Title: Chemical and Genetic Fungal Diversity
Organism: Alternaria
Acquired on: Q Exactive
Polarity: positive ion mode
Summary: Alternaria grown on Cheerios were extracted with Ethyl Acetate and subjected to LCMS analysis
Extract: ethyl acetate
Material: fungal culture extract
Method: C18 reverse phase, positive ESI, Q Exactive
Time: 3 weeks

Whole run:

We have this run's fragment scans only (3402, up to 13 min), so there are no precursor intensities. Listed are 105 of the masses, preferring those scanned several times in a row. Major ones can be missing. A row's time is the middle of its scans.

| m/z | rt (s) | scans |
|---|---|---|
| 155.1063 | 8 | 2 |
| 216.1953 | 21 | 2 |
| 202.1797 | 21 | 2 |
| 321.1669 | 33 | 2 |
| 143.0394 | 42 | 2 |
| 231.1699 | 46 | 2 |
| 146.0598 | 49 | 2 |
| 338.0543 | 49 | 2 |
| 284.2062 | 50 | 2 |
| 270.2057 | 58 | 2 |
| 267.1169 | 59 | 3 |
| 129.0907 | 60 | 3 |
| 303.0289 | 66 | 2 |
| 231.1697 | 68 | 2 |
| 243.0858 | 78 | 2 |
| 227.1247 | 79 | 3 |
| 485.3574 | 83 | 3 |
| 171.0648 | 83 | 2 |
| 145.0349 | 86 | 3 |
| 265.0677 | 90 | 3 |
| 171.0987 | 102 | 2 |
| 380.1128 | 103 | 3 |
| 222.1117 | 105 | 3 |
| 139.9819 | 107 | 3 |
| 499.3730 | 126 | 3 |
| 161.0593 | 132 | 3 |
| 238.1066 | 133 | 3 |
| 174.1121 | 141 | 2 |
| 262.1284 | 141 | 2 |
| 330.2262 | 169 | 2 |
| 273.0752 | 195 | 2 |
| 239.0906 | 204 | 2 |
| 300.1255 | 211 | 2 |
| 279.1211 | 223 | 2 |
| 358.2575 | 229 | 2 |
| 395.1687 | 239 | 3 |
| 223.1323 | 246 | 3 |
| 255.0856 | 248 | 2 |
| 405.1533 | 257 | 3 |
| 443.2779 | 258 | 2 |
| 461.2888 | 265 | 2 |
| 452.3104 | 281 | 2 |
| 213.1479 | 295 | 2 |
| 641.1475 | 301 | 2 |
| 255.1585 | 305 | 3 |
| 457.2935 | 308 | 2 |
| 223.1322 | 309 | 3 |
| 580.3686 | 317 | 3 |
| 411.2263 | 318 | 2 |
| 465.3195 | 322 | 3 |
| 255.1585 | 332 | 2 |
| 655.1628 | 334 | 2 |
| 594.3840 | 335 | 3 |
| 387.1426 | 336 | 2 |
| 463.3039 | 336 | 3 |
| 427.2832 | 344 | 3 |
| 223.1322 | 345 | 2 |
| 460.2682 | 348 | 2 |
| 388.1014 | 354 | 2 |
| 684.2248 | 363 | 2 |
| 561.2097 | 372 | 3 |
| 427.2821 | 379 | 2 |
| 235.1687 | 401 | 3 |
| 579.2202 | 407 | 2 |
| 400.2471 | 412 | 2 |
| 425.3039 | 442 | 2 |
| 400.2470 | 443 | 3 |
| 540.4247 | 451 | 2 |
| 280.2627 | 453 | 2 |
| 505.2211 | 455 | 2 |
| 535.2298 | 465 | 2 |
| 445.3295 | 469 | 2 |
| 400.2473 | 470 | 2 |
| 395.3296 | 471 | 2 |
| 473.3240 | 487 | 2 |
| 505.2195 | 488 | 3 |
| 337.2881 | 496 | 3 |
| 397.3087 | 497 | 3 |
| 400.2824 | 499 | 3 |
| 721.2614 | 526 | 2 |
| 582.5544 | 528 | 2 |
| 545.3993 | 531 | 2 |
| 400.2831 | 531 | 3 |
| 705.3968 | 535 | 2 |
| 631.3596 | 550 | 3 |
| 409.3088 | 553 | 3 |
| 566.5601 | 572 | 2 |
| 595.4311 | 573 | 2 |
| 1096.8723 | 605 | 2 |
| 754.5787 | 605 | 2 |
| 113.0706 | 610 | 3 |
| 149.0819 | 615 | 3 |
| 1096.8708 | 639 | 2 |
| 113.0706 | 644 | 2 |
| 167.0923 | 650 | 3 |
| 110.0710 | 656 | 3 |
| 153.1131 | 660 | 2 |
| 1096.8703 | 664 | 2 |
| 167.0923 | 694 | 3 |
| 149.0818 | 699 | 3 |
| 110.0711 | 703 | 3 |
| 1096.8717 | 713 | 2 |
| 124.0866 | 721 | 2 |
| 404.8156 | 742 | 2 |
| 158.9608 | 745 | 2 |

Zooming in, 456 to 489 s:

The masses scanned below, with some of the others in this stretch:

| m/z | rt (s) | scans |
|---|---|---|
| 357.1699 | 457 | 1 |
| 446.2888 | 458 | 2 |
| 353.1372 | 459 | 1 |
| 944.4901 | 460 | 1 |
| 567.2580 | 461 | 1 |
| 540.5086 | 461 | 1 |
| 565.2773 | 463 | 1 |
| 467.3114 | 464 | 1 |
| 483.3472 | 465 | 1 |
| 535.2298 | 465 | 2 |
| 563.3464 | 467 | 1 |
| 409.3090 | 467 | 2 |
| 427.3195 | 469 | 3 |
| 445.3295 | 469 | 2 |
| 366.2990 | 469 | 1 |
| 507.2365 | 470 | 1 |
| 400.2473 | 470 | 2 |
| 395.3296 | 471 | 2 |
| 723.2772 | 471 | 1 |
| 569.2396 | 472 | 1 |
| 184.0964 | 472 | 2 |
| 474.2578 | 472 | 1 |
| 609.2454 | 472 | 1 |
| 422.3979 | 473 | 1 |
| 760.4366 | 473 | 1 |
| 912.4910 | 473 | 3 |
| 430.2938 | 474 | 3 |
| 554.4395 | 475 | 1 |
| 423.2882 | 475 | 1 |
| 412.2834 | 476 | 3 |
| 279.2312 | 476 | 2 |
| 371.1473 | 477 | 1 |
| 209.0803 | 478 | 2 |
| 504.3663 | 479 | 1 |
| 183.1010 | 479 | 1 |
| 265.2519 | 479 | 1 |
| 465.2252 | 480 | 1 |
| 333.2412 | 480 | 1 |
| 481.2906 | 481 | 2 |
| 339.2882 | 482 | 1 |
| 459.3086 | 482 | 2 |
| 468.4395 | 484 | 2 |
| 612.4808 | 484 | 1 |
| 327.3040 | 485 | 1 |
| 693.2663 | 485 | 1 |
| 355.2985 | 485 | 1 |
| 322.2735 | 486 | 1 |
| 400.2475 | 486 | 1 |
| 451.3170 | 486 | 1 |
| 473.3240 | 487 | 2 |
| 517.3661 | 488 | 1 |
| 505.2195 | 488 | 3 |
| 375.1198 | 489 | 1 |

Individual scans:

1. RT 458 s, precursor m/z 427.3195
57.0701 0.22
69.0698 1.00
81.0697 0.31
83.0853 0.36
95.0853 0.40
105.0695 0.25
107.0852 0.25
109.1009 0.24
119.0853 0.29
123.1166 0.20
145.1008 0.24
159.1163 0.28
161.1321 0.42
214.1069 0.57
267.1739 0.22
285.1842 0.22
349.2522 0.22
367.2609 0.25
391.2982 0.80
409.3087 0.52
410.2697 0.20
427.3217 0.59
Ion formula C28H43O3+; adduct and structure open. Confidence 1.00. Class: Steroids and steroid derivatives.
Peak assignments: 57.0701: C4H9+ | 69.0698: C5H9+ | 81.0697: C6H9+ | 83.0853: C6H11+ | 95.0853: C7H11+ | 105.0695: C8H9+ | 107.0852: C8H11+ | 109.1009: C8H13+ | 119.0853: C9H11+ | 123.1166: C9H15+ | 145.1008: C11H13+ | 159.1163: C12H15+ | 161.1321: C12H17+ | 267.1739: C19H23O+ | 285.1842: C19H25O2+ | 349.2522: C25H33O+ | 367.2609: C25H35O2+ (C3H8O lost) | 391.2982: C28H39O+ (2 H2O lost) | 409.3087: C28H41O2+ (H2O lost) | 427.3217: C28H43O3+ (precursor)

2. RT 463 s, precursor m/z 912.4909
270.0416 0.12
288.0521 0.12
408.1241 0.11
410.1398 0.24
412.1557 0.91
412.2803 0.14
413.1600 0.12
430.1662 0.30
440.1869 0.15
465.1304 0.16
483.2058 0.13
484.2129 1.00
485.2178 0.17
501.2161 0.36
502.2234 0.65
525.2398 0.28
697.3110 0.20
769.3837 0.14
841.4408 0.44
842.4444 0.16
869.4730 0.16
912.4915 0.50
Formula: undetermined. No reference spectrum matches.

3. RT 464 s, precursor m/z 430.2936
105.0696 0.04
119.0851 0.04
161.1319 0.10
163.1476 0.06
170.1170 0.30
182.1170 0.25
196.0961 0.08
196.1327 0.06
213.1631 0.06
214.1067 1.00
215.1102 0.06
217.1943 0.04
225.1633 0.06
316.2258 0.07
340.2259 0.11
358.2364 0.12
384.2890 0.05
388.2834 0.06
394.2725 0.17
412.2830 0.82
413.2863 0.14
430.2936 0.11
C26H39NO4, [M+H]+, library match (level 2). SMILES C1=CC2CC(C)CC(C)C2C(C(=O)c2c(O)c(C(C)CC)n(C)c2O)C1C1(C)OC1C.
Peak assignments: 105.0696: C8H9+ | 119.0851: C9H11+ | 161.1319: C12H17+ | 163.1476: C12H19+ | 170.1170: C9H16NO2+ | 182.1170: C10H16NO2+ | 196.0961: C10H14NO3+ | 196.1327: C11H18NO2+ | 213.1631: C16H21+ | 214.1067: C10H16NO4+ | 217.1943: C16H25+ | 225.1633: C17H21+ | 316.2258: C20H30NO2+ | 340.2259: C22H30NO2+ (C4H10O2 lost) | 358.2364: C22H32NO3+ (C4H8O lost) | 384.2890: C25H38NO2+ (CH2O2 lost) | 388.2834: C24H38NO3+ (C2H2O lost) | 394.2725: C26H36NO2+ (2 H2O lost) | 412.2830: C26H38NO3+ (H2O lost) | 430.2936: C26H40NO4+ (precursor)

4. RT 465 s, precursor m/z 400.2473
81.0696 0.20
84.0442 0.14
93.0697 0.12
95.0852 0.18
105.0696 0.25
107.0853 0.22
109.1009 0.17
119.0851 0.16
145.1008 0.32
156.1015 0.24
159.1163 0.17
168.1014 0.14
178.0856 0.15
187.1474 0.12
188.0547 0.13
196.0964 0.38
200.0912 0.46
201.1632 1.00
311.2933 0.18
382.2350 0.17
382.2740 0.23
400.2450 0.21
Likely formula C24H33NO4 ([M+H]+, ion C24H34NO4+). Confidence 0.98.
Possible structures for C24H33NO4 [M+H]+ (probability): CC=CC=CC1C=CC2CC(C)CCC2C1(C)C(=O)C1C(=O)NC(C(C)O)C1=O 17% | CC=CC=CC1C=CC2CC(C)CCC2C1(C)C(=O)C1=C(O)C(CO)N(C)C1=O (in silico) 7% | not listed 76%
Peak assignments: 81.0696: C6H9+ | 84.0442: C4H6NO+ | 93.0697: C7H9+ | 95.0852: C7H11+ | 105.0696: C8H9+ | 107.0853: C8H11+ | 109.1009: C8H13+ | 119.0851: C9H11+ | 145.1008: C11H13+ | 156.1015: C8H14NO2+ | 159.1163: C12H15+ | 168.1014: C9H14NO2+ | 178.0856: C10H12NO2+ | 187.1474: C14H19+ | 196.0964: C10H14NO3+ | 200.0912: C9H14NO4+ | 201.1632: C15H21+ | 400.2450: C24H34NO4+ (precursor)

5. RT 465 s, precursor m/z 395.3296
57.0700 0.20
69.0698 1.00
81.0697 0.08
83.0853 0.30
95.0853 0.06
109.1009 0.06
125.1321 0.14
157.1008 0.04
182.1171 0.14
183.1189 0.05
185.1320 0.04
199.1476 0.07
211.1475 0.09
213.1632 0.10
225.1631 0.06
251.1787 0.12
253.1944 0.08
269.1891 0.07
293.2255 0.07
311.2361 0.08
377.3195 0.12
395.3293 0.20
Ion formula C28H43O+; adduct and structure open. Confidence 1.00.
Peak assignments: 57.0700: C4H9+ | 69.0698: C5H9+ | 81.0697: C6H9+ | 83.0853: C6H11+ | 95.0853: C7H11+ | 109.1009: C8H13+ | 125.1321: C9H17+ | 157.1008: C12H13+ | 185.1320: C14H17+ | 199.1476: C15H19+ | 211.1475: C16H19+ | 213.1632: C16H21+ | 225.1631: C17H21+ | 251.1787: C19H23+ | 253.1944: C19H25+ | 269.1891: C19H25O+ | 293.2255: C22H29+ | 311.2361: C22H31O+ (C6H12 lost) | 377.3195: C28H41+ (H2O lost) | 395.3293: C28H43O+ (precursor)

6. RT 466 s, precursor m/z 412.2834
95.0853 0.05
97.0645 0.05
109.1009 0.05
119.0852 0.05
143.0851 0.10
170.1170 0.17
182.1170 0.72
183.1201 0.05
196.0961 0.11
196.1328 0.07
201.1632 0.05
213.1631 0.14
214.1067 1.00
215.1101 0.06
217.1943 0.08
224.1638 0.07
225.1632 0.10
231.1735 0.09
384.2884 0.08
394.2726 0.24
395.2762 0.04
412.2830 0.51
Ion formula C26H38NO3+; adduct and structure open. May be an in-source fragment. Confidence 0.99.
Peak assignments: 95.0853: C7H11+ | 97.0645: C6H9O+ | 109.1009: C8H13+ | 119.0852: C9H11+ | 143.0851: C11H11+ | 170.1170: C9H16NO2+ | 182.1170: C10H16NO2+ | 196.0961: C10H14NO3+ | 196.1328: C11H18NO2+ | 201.1632: C15H21+ | 213.1631: C16H21+ | 217.1943: C16H25+ | 224.1638: C13H22NO2+ | 225.1632: C17H21+ | 231.1735: C16H23O+ | 384.2884: C25H38NO2+ (CO lost) | 394.2726: C26H36NO2+ (H2O lost) | 412.2830: C26H38NO3+ (precursor)

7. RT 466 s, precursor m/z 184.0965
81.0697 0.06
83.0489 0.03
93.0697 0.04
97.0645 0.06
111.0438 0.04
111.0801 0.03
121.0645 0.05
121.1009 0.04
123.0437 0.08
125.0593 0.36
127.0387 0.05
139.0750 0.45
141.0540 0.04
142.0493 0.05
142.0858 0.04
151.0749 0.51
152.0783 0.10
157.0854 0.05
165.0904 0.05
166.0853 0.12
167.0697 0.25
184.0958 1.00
Ion formula C9H14NO3+; adduct and structure open. Confidence 0.91.
Peak assignments: 81.0697: C6H9+ | 83.0489: C5H7O+ | 93.0697: C7H9+ (C2H5NO3 lost) | 97.0645: C6H9O+ (C3H5NO2 lost) | 111.0438: C6H7O2+ (C3H7NO lost) | 111.0801: C7H11O+ (C2H3NO2 lost) | 121.0645: C8H9O+ (CH5NO2 lost) | 123.0437: C7H7O2+ (C2H7NO lost) | 125.0593: C7H9O2+ (C2H5NO lost) | 127.0387: C6H7O3+ (C3H7N lost) | 139.0750: C8H11O2+ (CH3NO lost) | 141.0540: C7H9O3+ (C2H5N lost) | 142.0493: C6H8NO3+ (C3H6 lost) | 142.0858: C7H12NO2+ (C2H2O lost) | 157.0854: C8H13O3+ (HCN lost) | 166.0853: C9H12NO2+ (H2O lost) | 167.0697: C9H11O3+ (NH3 lost) | 184.0958: C9H14NO3+ (precursor)

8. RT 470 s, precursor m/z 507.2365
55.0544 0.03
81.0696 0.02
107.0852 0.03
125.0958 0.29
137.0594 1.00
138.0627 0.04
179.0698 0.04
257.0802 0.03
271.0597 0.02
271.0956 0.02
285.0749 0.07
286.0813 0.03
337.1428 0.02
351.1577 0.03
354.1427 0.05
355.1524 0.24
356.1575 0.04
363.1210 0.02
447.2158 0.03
Ion formula probably C30H35O7+. Confidence 0.64.
Peak assignments: 125.0958: C8H13O+ | 137.0594: C8H9O2+ | 179.0698: C10H11O3+ | 285.0749: C16H13O5+ | 355.1524: C21H23O5+

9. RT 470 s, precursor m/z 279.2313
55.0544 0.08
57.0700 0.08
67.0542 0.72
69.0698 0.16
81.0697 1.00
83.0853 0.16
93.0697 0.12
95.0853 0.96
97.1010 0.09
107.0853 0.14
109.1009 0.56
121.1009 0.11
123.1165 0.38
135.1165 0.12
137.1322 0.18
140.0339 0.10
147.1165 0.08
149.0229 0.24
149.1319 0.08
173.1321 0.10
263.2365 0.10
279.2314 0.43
Ion formula C18H31O2+; adduct and structure open. Confidence 1.00. Class: Fatty Acyls.
Peak assignments: 55.0544: C4H7+ | 57.0700: C4H9+ | 67.0542: C5H7+ | 69.0698: C5H9+ | 81.0697: C6H9+ | 83.0853: C6H11+ | 93.0697: C7H9+ | 95.0853: C7H11+ | 97.1010: C7H13+ | 107.0853: C8H11+ | 109.1009: C8H13+ | 121.1009: C9H13+ | 123.1165: C9H15+ | 135.1165: C10H15+ | 137.1322: C10H17+ | 147.1165: C11H15+ | 149.1319: C11H17+ | 279.2314: C18H31O2+ (precursor)

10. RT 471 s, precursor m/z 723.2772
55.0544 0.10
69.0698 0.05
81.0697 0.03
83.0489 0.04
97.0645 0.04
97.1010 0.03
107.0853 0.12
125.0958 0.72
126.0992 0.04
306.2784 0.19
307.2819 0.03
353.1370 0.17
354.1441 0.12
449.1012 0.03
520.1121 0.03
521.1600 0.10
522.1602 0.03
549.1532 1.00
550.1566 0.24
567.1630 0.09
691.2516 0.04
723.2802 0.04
By mass alone: 125.0958 C8H13O+, 107.0853 C8H11+, 55.0544 C4H7+. Ranked ion formulas (unconfirmed): C28H48N2NaO18+ 0.13. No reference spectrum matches.

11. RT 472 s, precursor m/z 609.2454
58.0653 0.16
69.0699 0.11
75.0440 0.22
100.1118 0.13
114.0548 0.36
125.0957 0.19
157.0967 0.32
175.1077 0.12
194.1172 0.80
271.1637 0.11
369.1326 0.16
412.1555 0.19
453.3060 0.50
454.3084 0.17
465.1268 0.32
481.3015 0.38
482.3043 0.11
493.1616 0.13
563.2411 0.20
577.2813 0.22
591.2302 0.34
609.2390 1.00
Neutral losses: CH2O2 to 563.2411. By mass alone: 157.0967 C7H13N2O2+, 125.0957 C8H13O+, 114.0548 C5H8NO2+, 100.1118 C6H14N+, 75.0440 C3H7O2+, 69.0699 C5H9+, 58.0653 C3H8N+. Formula: undetermined. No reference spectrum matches.

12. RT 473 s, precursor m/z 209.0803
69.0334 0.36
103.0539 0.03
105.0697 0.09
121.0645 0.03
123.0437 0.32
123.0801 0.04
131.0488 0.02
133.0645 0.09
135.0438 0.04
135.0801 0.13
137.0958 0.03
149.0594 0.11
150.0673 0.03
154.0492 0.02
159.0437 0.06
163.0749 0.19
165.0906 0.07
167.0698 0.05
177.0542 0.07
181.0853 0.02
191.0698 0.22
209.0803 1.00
Ion formula C11H13O4+; adduct and structure open. Confidence 1.00.
Peak assignments: 69.0334: C4H5O+ | 103.0539: C8H7+ | 105.0697: C8H9+ | 121.0645: C8H9O+ (C3H4O3 lost) | 123.0437: C7H7O2+ (C4H6O2 lost) | 123.0801: C8H11O+ (C3H2O3 lost) | 131.0488: C9H7O+ (C2H6O3 lost) | 133.0645: C9H9O+ (C2H4O3 lost) | 135.0438: C8H7O2+ (C3H6O2 lost) | 135.0801: C9H11O+ (C2H2O3 lost) | 137.0958: C9H13O+ (C2O3 lost) | 149.0594: C9H9O2+ (C2H4O2 lost) | 159.0437: C10H7O2+ | 163.0749: C10H11O2+ (CH2O2 lost) | 165.0906: C10H13O2+ (CO2 lost) | 167.0698: C9H11O3+ (C2H2O lost) | 177.0542: C10H9O3+ (CH4O lost) | 181.0853: C10H13O3+ (CO lost) | 191.0698: C11H11O3+ (H2O lost) | 209.0803: C11H13O4+ (precursor)

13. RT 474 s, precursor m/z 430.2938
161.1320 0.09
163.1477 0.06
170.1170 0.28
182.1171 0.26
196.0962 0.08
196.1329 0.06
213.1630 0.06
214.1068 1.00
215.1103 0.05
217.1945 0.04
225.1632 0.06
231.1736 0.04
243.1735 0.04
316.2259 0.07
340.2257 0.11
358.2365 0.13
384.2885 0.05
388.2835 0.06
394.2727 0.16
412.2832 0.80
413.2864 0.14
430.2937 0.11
Level 2: C26H39NO4 | [M+H]+ | CCC(C)c1c(O)c(C(=O)C2C3C(C)CC(C)CC3C=CC2C2(C)OC2C)c(O)n1C.
Peak assignments: 161.1320: C12H17+ | 163.1477: C12H19+ | 170.1170: C9H16NO2+ | 182.1171: C10H16NO2+ | 196.0962: C10H14NO3+ | 196.1329: C11H18NO2+ | 213.1630: C16H21+ | 214.1068: C10H16NO4+ | 217.1945: C16H25+ | 225.1632: C17H21+ | 231.1736: C16H23O+ | 243.1735: C17H23O+ | 316.2259: C20H30NO2+ | 340.2257: C22H30NO2+ (C4H10O2 lost) | 358.2365: C22H32NO3+ (C4H8O lost) | 384.2885: C25H38NO2+ (CH2O2 lost) | 388.2835: C24H38NO3+ (C2H2O lost) | 394.2727: C26H36NO2+ (2 H2O lost) | 412.2832: C26H38NO3+ (H2O lost) | 430.2937: C26H40NO4+ (precursor)

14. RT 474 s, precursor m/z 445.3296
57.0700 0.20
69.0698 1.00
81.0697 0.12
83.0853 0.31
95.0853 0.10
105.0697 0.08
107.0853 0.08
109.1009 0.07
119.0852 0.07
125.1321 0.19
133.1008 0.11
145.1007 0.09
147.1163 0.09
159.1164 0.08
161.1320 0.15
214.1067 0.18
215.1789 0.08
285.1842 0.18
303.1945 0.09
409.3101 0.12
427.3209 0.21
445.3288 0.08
Ion formula C28H45O4+; adduct and structure open. Confidence 1.00.
Possible structures for C28H44O4 [M+H]+ (probability): CC(C)C(C)C=CC(C)C1CCC2C1(C)CCC1C23OOC2(CC(O)CCC12C)C1OC13 8% | CC(C)C(C)C=CC(C)C1CCC2C1(C)CCC1C23OOC2(C=C3O)CC(O)CCC12C 3% | not listed 89%
Peak assignments: 57.0700: C4H9+ | 69.0698: C5H9+ | 81.0697: C6H9+ | 83.0853: C6H11+ | 95.0853: C7H11+ | 105.0697: C8H9+ | 107.0853: C8H11+ | 109.1009: C8H13+ | 119.0852: C9H11+ | 125.1321: C9H17+ | 133.1008: C10H13+ | 145.1007: C11H13+ | 147.1163: C11H15+ | 159.1164: C12H15+ | 161.1320: C12H17+ | 215.1789: C16H23+ | 285.1842: C19H25O2+ | 303.1945: C19H27O3+ | 409.3101: C28H41O2+ (2 H2O lost) | 427.3209: C28H43O3+ (H2O lost) | 445.3288: C28H45O4+ (precursor)

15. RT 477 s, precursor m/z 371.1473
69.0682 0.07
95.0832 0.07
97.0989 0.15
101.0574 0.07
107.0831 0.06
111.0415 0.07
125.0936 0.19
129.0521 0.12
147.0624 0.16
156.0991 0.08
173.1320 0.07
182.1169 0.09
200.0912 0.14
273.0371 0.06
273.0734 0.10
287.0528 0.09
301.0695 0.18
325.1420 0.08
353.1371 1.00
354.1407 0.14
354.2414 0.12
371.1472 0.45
Neutral losses: H2O to 353.1371. By mass alone: 173.1320 C13H17+. Formula: undetermined. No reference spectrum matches.

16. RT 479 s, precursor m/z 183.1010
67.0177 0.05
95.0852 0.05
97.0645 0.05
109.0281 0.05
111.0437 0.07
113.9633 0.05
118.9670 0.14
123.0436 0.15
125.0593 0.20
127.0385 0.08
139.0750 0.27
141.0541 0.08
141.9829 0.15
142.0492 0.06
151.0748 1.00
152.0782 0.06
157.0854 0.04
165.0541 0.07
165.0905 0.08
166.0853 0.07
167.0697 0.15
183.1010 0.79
Likely formula C10H14O3 ([M+H]+, ion C10H15O3+). Confidence 0.96.
Peak assignments: 67.0177: C4H3O+ | 95.0852: C7H11+ (C3H4O3 lost) | 97.0645: C6H9O+ (C4H6O2 lost) | 109.0281: C6H5O2+ (C4H10O lost) | 111.0437: C6H7O2+ (C4H8O lost) | 123.0436: C7H7O2+ (C3H8O lost) | 125.0593: C7H9O2+ (C3H6O lost) | 127.0385: C6H7O3+ (C4H8 lost) | 139.0750: C8H11O2+ (C2H4O lost) | 141.0541: C7H9O3+ (C3H6 lost) | 151.0748: C9H11O2+ (CH4O lost) | 157.0854: C8H13O3+ (C2H2 lost) | 165.0905: C10H13O2+ (H2O lost) | 167.0697: C9H11O3+ (CH4 lost) | 183.1010: C10H15O3+ (precursor)

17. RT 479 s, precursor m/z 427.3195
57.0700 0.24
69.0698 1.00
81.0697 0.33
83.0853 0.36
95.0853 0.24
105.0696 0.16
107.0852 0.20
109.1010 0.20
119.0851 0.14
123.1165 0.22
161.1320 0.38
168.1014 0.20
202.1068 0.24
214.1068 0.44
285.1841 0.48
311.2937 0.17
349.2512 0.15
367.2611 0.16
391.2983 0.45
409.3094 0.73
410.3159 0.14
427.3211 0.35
Ion formula C28H43O3+; adduct and structure open. Confidence 0.99.
Peak assignments: 57.0700: C4H9+ | 69.0698: C5H9+ | 81.0697: C6H9+ | 83.0853: C6H11+ | 95.0853: C7H11+ | 105.0696: C8H9+ | 107.0852: C8H11+ | 109.1010: C8H13+ | 119.0851: C9H11+ | 123.1165: C9H15+ | 161.1320: C12H17+ | 285.1841: C19H25O2+ | 311.2937: C20H39O2+ | 349.2512: C25H33O+ | 367.2611: C25H35O2+ (C3H8O lost) | 391.2983: C28H39O+ (2 H2O lost) | 409.3094: C28H41O2+ (H2O lost) | 410.3159: C28H42O2+• | 427.3211: C28H43O3+ (precursor)

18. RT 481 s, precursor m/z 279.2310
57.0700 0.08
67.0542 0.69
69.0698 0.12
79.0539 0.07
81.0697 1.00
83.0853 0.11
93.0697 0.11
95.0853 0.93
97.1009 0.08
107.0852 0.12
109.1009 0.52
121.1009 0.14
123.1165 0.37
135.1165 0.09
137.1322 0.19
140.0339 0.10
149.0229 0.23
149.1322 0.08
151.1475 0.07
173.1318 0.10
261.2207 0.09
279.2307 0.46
Ion formula C18H31O2+; adduct and structure open. Confidence 1.00.
Peak assignments: 57.0700: C4H9+ | 67.0542: C5H7+ | 69.0698: C5H9+ | 79.0539: C6H7+ | 81.0697: C6H9+ | 83.0853: C6H11+ | 93.0697: C7H9+ | 95.0853: C7H11+ | 97.1009: C7H13+ | 107.0852: C8H11+ | 109.1009: C8H13+ | 121.1009: C9H13+ | 123.1165: C9H15+ | 135.1165: C10H15+ | 137.1322: C10H17+ | 149.1322: C11H17+ | 151.1475: C11H19+ | 261.2207: C18H29O+ (H2O lost) | 279.2307: C18H31O2+ (precursor)

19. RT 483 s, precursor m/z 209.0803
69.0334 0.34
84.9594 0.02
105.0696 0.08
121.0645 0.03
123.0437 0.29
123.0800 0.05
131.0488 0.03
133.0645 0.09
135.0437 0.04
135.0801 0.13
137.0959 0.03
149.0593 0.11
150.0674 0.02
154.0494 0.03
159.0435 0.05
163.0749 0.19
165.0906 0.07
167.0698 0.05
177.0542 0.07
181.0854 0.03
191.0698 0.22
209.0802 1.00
Ion formula C11H13O4+; adduct and structure open. Confidence 1.00.
Peak assignments: 69.0334: C4H5O+ | 105.0696: C8H9+ | 121.0645: C8H9O+ (C3H4O3 lost) | 123.0437: C7H7O2+ (C4H6O2 lost) | 123.0800: C8H11O+ (C3H2O3 lost) | 131.0488: C9H7O+ (C2H6O3 lost) | 133.0645: C9H9O+ (C2H4O3 lost) | 135.0437: C8H7O2+ (C3H6O2 lost) | 135.0801: C9H11O+ (C2H2O3 lost) | 137.0959: C9H13O+ (C2O3 lost) | 149.0593: C9H9O2+ (C2H4O2 lost) | 159.0435: C10H7O2+ | 163.0749: C10H11O2+ (CH2O2 lost) | 165.0906: C10H13O2+ (CO2 lost) | 167.0698: C9H11O3+ (C2H2O lost) | 177.0542: C10H9O3+ (CH4O lost) | 181.0854: C10H13O3+ (CO lost) | 191.0698: C11H11O3+ (H2O lost) | 209.0802: C11H13O4+ (precursor)

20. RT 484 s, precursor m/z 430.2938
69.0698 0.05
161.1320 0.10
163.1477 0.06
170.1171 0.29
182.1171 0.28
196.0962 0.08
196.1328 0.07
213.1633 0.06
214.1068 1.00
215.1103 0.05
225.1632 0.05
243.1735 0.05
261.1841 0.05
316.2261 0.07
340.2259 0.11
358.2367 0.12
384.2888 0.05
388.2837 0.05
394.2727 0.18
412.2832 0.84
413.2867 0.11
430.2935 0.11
Level 2: C26H39NO4 | [M+H]+ | CCC(C)c1c(O)c(C(=O)C2C3C(C)CC(C)CC3C=CC2C2(C)OC2C)c(O)n1C.
Peak assignments: 69.0698: C5H9+ | 161.1320: C12H17+ | 163.1477: C12H19+ | 170.1171: C9H16NO2+ | 182.1171: C10H16NO2+ | 196.0962: C10H14NO3+ | 196.1328: C11H18NO2+ | 213.1633: C16H21+ | 214.1068: C10H16NO4+ | 225.1632: C17H21+ | 243.1735: C17H23O+ | 261.1841: C17H25O2+ | 316.2261: C20H30NO2+ | 340.2259: C22H30NO2+ (C4H10O2 lost) | 358.2367: C22H32NO3+ (C4H8O lost) | 384.2888: C25H38NO2+ (CH2O2 lost) | 388.2837: C24H38NO3+ (C2H2O lost) | 394.2727: C26H36NO2+ (2 H2O lost) | 412.2832: C26H38NO3+ (H2O lost) | 430.2935: C26H40NO4+ (precursor)

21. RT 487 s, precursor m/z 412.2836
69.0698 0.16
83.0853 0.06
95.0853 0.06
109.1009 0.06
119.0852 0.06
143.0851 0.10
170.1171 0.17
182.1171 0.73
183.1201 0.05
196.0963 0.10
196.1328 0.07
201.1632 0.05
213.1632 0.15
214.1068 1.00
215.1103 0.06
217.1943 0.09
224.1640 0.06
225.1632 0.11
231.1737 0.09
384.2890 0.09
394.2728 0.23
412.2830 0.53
Ion formula C26H38NO3+; adduct and structure open. Confidence 0.99. Class: Prenol lipids.
Peak assignments: 69.0698: C5H9+ | 83.0853: C6H11+ | 95.0853: C7H11+ | 109.1009: C8H13+ | 119.0852: C9H11+ | 143.0851: C11H11+ | 170.1171: C9H16NO2+ | 182.1171: C10H16NO2+ | 196.0963: C10H14NO3+ | 196.1328: C11H18NO2+ | 201.1632: C15H21+ | 213.1632: C16H21+ | 217.1943: C16H25+ | 224.1640: C13H22NO2+ | 225.1632: C17H21+ | 231.1737: C16H23O+ | 384.2890: C25H38NO2+ (CO lost) | 394.2728: C26H36NO2+ (H2O lost) | 412.2830: C26H38NO3+ (precursor)

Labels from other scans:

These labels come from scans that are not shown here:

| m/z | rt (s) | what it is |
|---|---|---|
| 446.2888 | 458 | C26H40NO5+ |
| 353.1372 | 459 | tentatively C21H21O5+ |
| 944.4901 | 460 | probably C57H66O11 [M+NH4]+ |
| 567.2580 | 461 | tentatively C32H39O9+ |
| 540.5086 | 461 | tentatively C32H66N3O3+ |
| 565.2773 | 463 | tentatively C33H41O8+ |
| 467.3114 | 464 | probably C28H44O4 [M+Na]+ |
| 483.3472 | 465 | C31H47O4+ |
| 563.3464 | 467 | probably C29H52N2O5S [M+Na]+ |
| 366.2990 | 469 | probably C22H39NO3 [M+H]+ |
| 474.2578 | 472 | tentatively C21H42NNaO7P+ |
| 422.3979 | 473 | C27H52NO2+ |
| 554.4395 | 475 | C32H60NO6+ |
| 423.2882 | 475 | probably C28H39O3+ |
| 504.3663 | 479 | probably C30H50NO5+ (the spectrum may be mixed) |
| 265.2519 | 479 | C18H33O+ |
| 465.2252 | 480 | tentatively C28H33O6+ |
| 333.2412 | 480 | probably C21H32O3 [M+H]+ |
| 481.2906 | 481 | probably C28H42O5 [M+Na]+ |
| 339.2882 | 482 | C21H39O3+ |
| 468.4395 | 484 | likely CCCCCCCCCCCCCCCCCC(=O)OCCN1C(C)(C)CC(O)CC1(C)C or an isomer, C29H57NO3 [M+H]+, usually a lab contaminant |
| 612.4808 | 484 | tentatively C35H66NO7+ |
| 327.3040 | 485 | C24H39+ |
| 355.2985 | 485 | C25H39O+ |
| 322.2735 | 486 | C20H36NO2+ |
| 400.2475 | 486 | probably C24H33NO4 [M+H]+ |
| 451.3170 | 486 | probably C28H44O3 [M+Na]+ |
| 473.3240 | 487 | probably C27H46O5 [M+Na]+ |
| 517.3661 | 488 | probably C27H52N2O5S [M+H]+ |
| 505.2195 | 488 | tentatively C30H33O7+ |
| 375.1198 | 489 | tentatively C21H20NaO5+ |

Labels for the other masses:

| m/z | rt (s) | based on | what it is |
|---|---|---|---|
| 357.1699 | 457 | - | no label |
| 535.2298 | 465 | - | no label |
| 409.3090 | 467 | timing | probably [M+H-2H2O]+ of the molecule that gives 467.3114 (C28H44O4) |
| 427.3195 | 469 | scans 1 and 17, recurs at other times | C28H43O3+ (perhaps background, or a peak's tail) |
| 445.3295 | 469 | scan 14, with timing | probably [M+H]+ of the molecule that gives 467.3114 (C28H44O4) |
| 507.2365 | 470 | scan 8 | tentatively C30H35O7+ |
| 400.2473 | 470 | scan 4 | probably C24H33NO4 [M+H]+ |
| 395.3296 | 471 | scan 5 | C28H43O+ |
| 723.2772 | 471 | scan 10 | no label |
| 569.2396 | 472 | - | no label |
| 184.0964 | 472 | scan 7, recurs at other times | C9H14NO3+ (perhaps background, or a peak's tail) |
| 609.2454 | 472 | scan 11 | no label |
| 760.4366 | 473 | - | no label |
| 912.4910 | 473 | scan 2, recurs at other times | no label (perhaps background, or a peak's tail) |
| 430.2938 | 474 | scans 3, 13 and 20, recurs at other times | putatively CCC(C)c1c(O)c(C(=O)C2C3C(C)CC(C)CC3C=CC2C2(C)OC2C)c(O)n1C, C26H39NO4 [M+H]+ (perhaps background, or a peak's tail) |
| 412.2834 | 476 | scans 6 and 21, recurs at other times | C26H38NO3+ (perhaps background, or a peak's tail) |
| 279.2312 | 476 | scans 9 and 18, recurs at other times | C18H31O2+ (perhaps background, or a peak's tail) |
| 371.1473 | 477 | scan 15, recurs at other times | no label (perhaps background, or a peak's tail) |
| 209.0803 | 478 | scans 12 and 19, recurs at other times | C11H13O4+ (perhaps background, or a peak's tail) |
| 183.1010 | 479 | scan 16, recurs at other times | probably C10H14O3 [M+H]+ (perhaps background, or a peak's tail) |
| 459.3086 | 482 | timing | probably [M+H]+ of the molecule that gives 481.2906 (C28H42O5) |
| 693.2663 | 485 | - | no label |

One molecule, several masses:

- At 464 s, 3 masses probably come from one molecule, C28H44O4: 467.3114 [M+Na]+, 445.3295 [M+H]+ and 409.3090 [M+H-2H2O]+.
- At 481 s, 2 masses probably come from one molecule, C28H42O5: 481.2906 [M+Na]+ and 459.3086 [M+H]+.